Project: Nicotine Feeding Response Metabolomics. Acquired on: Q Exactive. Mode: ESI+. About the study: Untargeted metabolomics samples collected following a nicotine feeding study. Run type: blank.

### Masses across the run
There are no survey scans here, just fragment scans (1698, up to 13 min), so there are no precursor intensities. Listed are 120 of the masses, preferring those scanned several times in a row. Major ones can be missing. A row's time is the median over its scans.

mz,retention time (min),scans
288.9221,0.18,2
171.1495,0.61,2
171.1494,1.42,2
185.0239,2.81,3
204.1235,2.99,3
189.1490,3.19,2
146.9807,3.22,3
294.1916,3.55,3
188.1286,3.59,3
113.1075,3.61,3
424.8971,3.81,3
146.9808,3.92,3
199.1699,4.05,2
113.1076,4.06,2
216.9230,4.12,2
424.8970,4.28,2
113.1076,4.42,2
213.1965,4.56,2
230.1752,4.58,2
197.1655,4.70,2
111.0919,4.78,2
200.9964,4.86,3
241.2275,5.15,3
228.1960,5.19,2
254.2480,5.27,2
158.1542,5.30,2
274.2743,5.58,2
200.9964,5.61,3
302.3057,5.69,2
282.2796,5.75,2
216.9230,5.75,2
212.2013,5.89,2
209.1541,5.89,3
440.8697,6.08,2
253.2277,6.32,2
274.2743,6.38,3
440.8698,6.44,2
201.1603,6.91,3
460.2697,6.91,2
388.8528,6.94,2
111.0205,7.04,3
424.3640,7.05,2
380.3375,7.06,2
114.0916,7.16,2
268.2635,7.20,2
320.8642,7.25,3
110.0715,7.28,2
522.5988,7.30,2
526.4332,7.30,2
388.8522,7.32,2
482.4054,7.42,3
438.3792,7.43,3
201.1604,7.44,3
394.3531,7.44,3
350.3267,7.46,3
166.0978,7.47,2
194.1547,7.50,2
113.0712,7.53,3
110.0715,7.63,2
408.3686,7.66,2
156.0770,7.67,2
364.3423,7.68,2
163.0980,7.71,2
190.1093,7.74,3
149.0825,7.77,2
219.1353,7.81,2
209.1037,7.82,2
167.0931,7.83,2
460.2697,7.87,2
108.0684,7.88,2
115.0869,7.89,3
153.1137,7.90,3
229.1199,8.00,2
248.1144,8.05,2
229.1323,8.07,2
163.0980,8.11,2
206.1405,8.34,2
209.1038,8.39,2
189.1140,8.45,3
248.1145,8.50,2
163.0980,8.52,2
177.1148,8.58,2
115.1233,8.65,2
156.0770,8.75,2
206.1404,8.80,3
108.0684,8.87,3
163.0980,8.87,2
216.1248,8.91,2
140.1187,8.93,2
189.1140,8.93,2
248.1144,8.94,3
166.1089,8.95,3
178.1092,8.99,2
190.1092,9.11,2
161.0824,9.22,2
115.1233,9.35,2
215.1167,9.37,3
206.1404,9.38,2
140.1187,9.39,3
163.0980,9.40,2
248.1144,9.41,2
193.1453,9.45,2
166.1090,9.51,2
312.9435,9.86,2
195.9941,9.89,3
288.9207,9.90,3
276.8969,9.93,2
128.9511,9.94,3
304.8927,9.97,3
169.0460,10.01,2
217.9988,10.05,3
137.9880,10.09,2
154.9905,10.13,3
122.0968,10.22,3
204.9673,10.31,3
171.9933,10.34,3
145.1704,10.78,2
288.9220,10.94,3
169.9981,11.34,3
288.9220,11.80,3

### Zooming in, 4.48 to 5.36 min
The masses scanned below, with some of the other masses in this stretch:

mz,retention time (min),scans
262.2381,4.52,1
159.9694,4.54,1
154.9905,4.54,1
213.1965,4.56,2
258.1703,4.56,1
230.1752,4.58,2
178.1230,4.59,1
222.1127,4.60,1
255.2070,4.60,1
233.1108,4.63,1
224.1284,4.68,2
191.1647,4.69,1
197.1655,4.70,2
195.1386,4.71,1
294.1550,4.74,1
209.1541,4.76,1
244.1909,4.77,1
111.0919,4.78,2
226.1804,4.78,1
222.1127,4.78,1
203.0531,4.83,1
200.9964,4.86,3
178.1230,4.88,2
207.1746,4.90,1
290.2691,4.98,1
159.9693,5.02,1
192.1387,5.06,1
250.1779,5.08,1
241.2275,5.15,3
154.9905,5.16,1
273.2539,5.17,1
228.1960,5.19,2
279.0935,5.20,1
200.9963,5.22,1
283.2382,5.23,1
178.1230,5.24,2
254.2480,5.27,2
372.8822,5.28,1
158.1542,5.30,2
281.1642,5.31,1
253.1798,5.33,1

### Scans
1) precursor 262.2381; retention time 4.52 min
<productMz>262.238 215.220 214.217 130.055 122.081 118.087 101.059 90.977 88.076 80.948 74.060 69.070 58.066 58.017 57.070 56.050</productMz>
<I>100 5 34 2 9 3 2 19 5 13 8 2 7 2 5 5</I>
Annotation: Ion formula C14H32NO3+; adduct and structure open. Confidence 0.94. Likely class: Organonitrogen compounds.
Ranked candidates for C14H32NO3 [M]+: CCCCCCCCCC[N+](O)(CCO)CCO (in silico) 0.15; none of these 0.85
Peak formulas, by exact mass: 262.238 precursor; 214.217 C13H28NO+ (CH4O2 lost); 122.081 C4H12NO3+; 118.087 C5H12NO2+; 101.059 C5H9O2+; 88.076 C4H10NO+; 74.060 C3H8NO+; 69.070 C5H9+; 58.066 C3H8N+; 57.070 C4H9+; 56.050 C3H6N+

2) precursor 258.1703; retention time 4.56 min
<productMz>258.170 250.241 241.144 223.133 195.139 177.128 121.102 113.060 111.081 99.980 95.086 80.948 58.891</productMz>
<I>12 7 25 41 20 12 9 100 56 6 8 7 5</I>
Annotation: Likely formula C13H20O4 ([M+NH4]+, ion C13H24NO4+). Confidence 0.97. Likely class: Lactones.
Peak formulas, by exact mass: 258.170 precursor; 241.144 C13H21O4+ (NH3 lost); 223.133 C13H19O3+ (H2O + NH3 lost); 195.139 C12H19O2+ (CH5NO2 lost); 177.128 C12H17O+; 121.102 C9H13+; 113.060 C6H9O2+; 111.081 C7H11O+; 95.086 C7H11+

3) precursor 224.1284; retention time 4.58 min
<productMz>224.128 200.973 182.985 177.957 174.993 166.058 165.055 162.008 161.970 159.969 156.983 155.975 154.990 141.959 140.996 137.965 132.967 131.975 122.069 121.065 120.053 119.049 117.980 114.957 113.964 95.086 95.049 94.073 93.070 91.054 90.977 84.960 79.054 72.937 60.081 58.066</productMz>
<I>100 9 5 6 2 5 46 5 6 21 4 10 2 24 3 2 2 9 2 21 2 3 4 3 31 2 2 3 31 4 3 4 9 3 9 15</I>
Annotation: Ion formula C12H18NO3+; adduct and structure open. Confidence 1.00.
Peak formulas, by exact mass: 224.128 precursor; 165.055 C9H9O3+ (C3H9N lost); 121.065 C8H9O+; 119.049 C8H7O+; 93.070 C7H9+; 91.054 C7H7+; 79.054 C6H7+; 60.081 C3H10N+; 58.066 C3H8N+

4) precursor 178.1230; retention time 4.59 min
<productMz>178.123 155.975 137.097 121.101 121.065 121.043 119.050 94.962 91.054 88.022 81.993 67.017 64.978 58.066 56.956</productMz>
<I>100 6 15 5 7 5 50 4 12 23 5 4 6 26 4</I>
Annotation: Ion formula C11H16NO+; adduct and structure open. Confidence 1.00.
Peak formulas, by exact mass: 178.123 precursor; 137.097 C9H13O+ (C2H3N lost); 121.101 C9H13+ (C2H3NO lost); 121.065 C8H9O+ (C3H7N lost); 119.050 C8H7O+ (C3H9N lost); 91.054 C7H7+ (C4H9NO lost); 67.017 C4H3O+; 58.066 C3H8N+

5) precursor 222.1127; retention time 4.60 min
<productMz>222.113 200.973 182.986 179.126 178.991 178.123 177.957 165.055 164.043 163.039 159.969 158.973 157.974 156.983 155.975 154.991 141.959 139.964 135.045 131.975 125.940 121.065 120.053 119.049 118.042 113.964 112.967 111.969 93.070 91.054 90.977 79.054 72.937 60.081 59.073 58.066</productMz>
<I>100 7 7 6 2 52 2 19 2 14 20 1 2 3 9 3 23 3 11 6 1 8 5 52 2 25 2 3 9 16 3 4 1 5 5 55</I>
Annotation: Ion formula C12H16NO3+; adduct and structure open. Confidence 1.00.
Peak formulas, by exact mass: 222.113 precursor; 178.123 C11H16NO+ (CO2 lost); 165.055 C9H9O3+ (C3H7N lost); 163.039 C9H7O3+ (C3H9N lost); 135.045 C8H7O2+ (C4H9NO lost); 121.065 C8H9O+; 119.049 C8H7O+; 93.070 C7H9+; 91.054 C7H7+; 79.054 C6H7+; 60.081 C3H10N+; 58.066 C3H8N+

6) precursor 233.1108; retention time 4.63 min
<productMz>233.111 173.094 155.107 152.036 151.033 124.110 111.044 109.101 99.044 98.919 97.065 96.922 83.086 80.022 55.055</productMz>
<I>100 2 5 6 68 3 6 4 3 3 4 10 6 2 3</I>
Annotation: Likely formula C13H16N2S ([M+H]+, ion C13H17N2S+). Confidence 0.90.
Peak formulas, by exact mass: 233.111 precursor; 151.033 C7H7N2S+ (C6H10 lost); 109.101 C8H13+; 83.086 C6H11+; 55.055 C4H7+

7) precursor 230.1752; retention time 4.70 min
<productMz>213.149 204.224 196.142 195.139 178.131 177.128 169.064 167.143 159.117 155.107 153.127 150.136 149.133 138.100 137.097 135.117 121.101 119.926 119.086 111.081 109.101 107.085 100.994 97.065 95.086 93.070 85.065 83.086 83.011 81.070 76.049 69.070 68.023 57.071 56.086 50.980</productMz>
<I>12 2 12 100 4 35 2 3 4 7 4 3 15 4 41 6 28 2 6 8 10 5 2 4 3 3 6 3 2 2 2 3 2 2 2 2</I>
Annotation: Likely formula C12H20O3 ([M+NH4]+, ion C12H24NO3+). Confidence 0.96. Likely class: Lactones.
Peak formulas, by exact mass: 213.149 C12H21O3+ (NH3 lost); 195.139 C12H19O2+ (H2O + NH3 lost); 177.128 C12H17O+ (2 H2O + NH3 lost); 155.107 C9H15O2+ (C3H9NO lost); 153.127 C10H17O+ (C2H7NO2 lost); 149.133 C11H17+; 137.097 C9H13O+; 135.117 C10H15+; 121.101 C9H13+; 119.086 C9H11+; 111.081 C7H11O+; 109.101 C8H13+; 107.085 C8H11+; 97.065 C6H9O+; 85.065 C5H9O+

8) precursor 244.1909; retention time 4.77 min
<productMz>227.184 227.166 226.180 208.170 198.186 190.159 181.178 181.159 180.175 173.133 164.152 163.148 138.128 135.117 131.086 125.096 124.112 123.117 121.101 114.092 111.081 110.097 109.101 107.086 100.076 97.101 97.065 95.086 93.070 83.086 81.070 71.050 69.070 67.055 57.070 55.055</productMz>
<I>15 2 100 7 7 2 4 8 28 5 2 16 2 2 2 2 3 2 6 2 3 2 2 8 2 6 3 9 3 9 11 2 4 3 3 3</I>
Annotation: Likely formula C13H25NO3 ([M+H]+, ion C13H26NO3+). Confidence 0.98. Likely class: Fatty Acyls.
Ranked candidates for C13H25NO3 [M+H]+: 13-amino-13-oxotridecanoic acid, NC(=O)CCCCCCCCCCCC(=O)O (in silico) 0.21; none of these 0.79
Peak formulas, by exact mass: 226.180 C13H24NO2+ (H2O lost); 208.170 C13H22NO+ (2 H2O lost); 198.186 C12H24NO+ (CH2O2 lost); 181.159 C12H21O+ (CH5NO2 lost); 180.175 C12H22N+ (CH2O2 + H2O lost); 173.133 C13H17+; 163.148 C12H19+; 121.101 C9H13+; 107.086 C8H11+; 97.101 C7H13+; 95.086 C7H11+; 83.086 C6H11+; 81.070 C6H9+; 69.070 C5H9+

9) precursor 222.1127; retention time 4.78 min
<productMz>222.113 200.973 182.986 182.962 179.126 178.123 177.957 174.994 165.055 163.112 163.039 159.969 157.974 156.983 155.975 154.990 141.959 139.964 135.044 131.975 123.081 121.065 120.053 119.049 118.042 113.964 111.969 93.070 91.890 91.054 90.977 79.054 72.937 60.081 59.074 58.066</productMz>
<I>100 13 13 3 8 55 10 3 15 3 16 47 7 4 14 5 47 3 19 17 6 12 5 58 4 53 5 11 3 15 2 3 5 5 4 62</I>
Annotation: Ion formula C12H16NO3+; adduct and structure open. Confidence 0.95.
Peak formulas, by exact mass: 222.113 precursor; 178.123 C11H16NO+ (CO2 lost); 165.055 C9H9O3+ (C3H7N lost); 163.112 C11H15O+ (CHNO2 lost); 163.039 C9H7O3+ (C3H9N lost); 135.044 C8H7O2+ (C4H9NO lost); 123.081 C8H11O+ (C4H5NO2 lost); 121.065 C8H9O+; 119.049 C8H7O+; 93.070 C7H9+; 91.054 C7H7+; 79.054 C6H7+; 60.081 C3H10N+; 58.066 C3H8N+

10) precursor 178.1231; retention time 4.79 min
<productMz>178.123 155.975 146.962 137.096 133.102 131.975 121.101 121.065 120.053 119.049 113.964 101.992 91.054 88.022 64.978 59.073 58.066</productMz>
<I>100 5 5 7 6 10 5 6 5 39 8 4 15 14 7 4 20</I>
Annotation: Ion formula C11H16NO+; adduct and structure open. Confidence 1.00.
Peak formulas, by exact mass: 178.123 precursor; 137.096 C9H13O+ (C2H3N lost); 133.102 C10H13+ (CH3NO lost); 121.101 C9H13+ (C2H3NO lost); 121.065 C8H9O+ (C3H7N lost); 119.049 C8H7O+ (C3H9N lost); 91.054 C7H7+ (C4H9NO lost); 58.066 C3H8N+

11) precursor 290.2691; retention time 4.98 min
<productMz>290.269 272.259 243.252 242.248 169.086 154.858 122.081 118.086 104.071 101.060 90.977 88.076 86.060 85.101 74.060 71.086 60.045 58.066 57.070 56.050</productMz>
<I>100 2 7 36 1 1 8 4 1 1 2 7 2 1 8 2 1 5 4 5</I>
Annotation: Likely formula C16H35NO3 ([M+H]+, ion C16H36NO3+). Confidence 0.90. Likely class: Organonitrogen compounds.
Ranked candidates for C16H35NO3 [M+H]+: N,N-bis(2-hydroxyethyl)dodecan-1-amine oxide, CCCCCCCCCCCC[N+]([O-])(CCO)CCO 0.49; none of these 0.51
Peak formulas, by exact mass: 290.269 precursor; 272.259 C16H34NO2+ (H2O lost); 242.248 C15H32NO+ (CH4O2 lost); 122.081 C4H12NO3+; 118.086 C5H12NO2+; 88.076 C4H10NO+; 86.060 C4H8NO+; 74.060 C3H8NO+; 71.086 C5H11+; 58.066 C3H8N+; 57.070 C4H9+; 56.050 C3H6N+

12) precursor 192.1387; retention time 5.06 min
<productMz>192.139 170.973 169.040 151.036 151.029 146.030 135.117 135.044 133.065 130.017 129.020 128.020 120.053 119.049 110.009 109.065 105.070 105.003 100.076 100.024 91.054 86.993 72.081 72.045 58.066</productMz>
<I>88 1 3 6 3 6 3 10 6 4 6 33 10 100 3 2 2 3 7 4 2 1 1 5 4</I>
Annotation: Ion formula C12H18NO+; adduct and structure open. Confidence 1.00. Likely class: Benzene and substituted derivatives.
Peak formulas, by exact mass: 192.139 precursor; 133.065 C9H9O+ (C3H9N lost); 119.049 C8H7O+ (C4H11N lost); 100.076 C5H10NO+ (C7H8 lost); 72.045 C3H6NO+; 58.066 C3H8N+

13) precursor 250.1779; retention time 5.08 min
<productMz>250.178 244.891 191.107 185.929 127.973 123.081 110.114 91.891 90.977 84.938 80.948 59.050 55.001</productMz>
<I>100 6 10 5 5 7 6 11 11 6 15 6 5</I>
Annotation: Ion formula C13H25NNaO2+; adduct and structure open. This ion alone may not settle the call.

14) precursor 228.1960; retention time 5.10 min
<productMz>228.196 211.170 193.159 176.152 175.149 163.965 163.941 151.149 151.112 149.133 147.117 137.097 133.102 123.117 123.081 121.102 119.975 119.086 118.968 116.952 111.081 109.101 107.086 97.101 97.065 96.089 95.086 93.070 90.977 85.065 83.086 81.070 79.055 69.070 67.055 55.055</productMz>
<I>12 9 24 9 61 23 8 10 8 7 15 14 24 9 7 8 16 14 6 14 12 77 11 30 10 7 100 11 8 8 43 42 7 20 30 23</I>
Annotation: Ion formula C13H26NO2+; adduct and structure open. Confidence 1.00. Likely class: Fatty Acyls.
Peak formulas, by exact mass: 228.196 precursor; 211.170 C13H23O2+ (NH3 lost); 193.159 C13H21O+ (H2O + NH3 lost); 175.149 C13H19+ (2 H2O + NH3 lost); 151.149 C11H19+ (C2H7NO2 lost); 151.112 C10H15O+; 149.133 C11H17+; 147.117 C11H15+; 133.102 C10H13+; 123.117 C9H15+; 123.081 C8H11O+; 121.102 C9H13+; 119.086 C9H11+; 111.081 C7H11O+; 109.101 C8H13+; 107.086 C8H11+; 97.101 C7H13+; 97.065 C6H9O+; 95.086 C7H11+; 93.070 C7H9+; 85.065 C5H9O+; 83.086 C6H11+; 81.070 C6H9+; 79.055 C6H7+; 69.070 C5H9+; 67.055 C5H7+; 55.055 C4H7+

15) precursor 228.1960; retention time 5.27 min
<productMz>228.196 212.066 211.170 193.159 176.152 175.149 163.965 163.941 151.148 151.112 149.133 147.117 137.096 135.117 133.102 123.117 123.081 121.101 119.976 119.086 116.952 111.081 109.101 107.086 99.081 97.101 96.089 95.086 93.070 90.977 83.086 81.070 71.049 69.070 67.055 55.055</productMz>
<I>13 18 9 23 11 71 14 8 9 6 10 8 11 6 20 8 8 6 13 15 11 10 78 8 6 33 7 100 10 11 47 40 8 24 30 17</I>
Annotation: Ion formula C13H26NO2+; adduct and structure open. Confidence 1.00. Likely class: Fatty Acyls.
Peak formulas, by exact mass: 228.196 precursor; 211.170 C13H23O2+ (NH3 lost); 193.159 C13H21O+ (H2O + NH3 lost); 175.149 C13H19+ (2 H2O + NH3 lost); 151.148 C11H19+ (C2H7NO2 lost); 151.112 C10H15O+; 149.133 C11H17+; 147.117 C11H15+; 135.117 C10H15+; 133.102 C10H13+; 123.117 C9H15+; 123.081 C8H11O+; 121.101 C9H13+; 119.086 C9H11+; 111.081 C7H11O+; 109.101 C8H13+; 107.086 C8H11+; 99.081 C6H11O+; 97.101 C7H13+; 95.086 C7H11+; 93.070 C7H9+; 83.086 C6H11+; 81.070 C6H9+; 71.049 C4H7O+; 69.070 C5H9+; 67.055 C5H7+; 55.055 C4H7+

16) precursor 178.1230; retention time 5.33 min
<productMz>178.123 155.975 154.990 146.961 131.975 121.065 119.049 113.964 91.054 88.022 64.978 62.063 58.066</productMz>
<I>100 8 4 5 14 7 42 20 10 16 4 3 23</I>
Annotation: Ion formula C11H16NO+; adduct and structure open. Confidence 1.00.
Ranked candidates for C11H16NO [M]+: trimethyl(phenacyl)azanium, C[N+](C)(C)CC(=O)c1ccccc1 0.26; (2-formylphenyl)methyl-trimethylazanium, C[N+](C)(C)Cc1ccccc1C=O 0.20; (3-formylphenyl)methyl-trimethylazanium, C[N+](C)(C)Cc1cccc(C=O)c1 0.13; [(E)-2-(4-hydroxyphenyl)ethenyl]-trimethylazanium, C[N+](C)(C)C=Cc1ccc(O)cc1 0.12; (4-formylphenyl)methyl-trimethylazanium, C[N+](C)(C)Cc1ccc(C=O)cc1 0.05; none of these 0.24
Peak formulas, by exact mass: 178.123 precursor; 121.065 C8H9O+ (C3H7N lost); 119.049 C8H7O+ (C3H9N lost); 91.054 C7H7+ (C4H9NO lost); 58.066 C3H8N+

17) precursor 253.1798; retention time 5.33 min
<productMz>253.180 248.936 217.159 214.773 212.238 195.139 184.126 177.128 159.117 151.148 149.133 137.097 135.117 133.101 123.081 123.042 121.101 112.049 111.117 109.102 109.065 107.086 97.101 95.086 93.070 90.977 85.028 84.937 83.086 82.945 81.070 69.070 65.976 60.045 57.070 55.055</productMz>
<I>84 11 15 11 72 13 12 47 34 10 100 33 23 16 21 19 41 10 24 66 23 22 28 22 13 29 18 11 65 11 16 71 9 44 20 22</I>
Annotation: Ion formula C15H25O3+; adduct and structure open. Confidence 0.97.
Peak formulas, by exact mass: 253.180 precursor; 217.159 C15H21O+ (2 H2O lost); 195.139 C12H19O2+ (C3H6O lost); 177.128 C12H17O+ (C3H8O2 lost); 159.117 C12H15+; 151.148 C11H19+; 149.133 C11H17+; 137.097 C9H13O+; 135.117 C10H15+; 133.101 C10H13+; 123.081 C8H11O+; 121.101 C9H13+; 111.117 C8H15+; 109.102 C8H13+; 109.065 C7H9O+; 107.086 C8H11+; 97.101 C7H13+; 95.086 C7H11+; 93.070 C7H9+; 85.028 C4H5O2+; 83.086 C6H11+; 81.070 C6H9+; 69.070 C5H9+; 57.070 C4H9+; 55.055 C4H7+

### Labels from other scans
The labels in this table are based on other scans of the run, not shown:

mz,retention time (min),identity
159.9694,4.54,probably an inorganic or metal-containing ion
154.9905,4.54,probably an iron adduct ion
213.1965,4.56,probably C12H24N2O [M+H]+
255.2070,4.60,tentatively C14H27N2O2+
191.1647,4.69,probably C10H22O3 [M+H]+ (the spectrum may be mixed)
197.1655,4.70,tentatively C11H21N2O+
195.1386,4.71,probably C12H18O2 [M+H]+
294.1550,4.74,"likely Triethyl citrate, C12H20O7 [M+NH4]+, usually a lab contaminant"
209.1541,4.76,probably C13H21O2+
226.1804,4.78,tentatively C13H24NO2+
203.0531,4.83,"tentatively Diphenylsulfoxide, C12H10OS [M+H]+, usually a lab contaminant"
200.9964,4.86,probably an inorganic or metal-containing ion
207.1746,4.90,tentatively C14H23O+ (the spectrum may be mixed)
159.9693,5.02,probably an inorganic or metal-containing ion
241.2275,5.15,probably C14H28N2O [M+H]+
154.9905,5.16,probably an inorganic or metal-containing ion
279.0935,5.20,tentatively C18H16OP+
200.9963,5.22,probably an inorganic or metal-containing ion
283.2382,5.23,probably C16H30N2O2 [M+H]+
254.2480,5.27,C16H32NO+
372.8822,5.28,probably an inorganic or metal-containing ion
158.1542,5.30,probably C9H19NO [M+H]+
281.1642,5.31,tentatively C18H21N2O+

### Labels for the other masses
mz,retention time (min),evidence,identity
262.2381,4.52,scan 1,C14H32NO3+
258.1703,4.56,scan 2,probably C13H20O4 [M+NH4]+
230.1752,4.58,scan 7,probably C12H20O3 [M+NH4]+
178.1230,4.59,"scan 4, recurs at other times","C11H16NO+ (perhaps background, or a peak's tail)"
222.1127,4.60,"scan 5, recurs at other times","C12H16NO3+ (perhaps background, or a peak's tail)"
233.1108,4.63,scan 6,probably C13H16N2S [M+H]+
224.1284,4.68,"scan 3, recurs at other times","C12H18NO3+ (perhaps background, or a peak's tail)"
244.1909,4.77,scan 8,probably C13H25NO3 [M+H]+
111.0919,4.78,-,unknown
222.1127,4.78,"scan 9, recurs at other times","C12H16NO3+ (perhaps background, or a peak's tail)"
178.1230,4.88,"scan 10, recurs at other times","C11H16NO+ (perhaps background, or a peak's tail)"
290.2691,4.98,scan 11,probably C16H35NO3 [M+H]+
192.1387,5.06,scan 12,C12H18NO+
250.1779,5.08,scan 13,probably C13H25NNaO2+
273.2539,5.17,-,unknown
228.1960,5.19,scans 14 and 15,C13H26NO2+
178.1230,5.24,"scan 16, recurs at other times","C11H16NO+ (perhaps background, or a peak's tail)"
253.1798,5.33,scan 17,C15H25O3+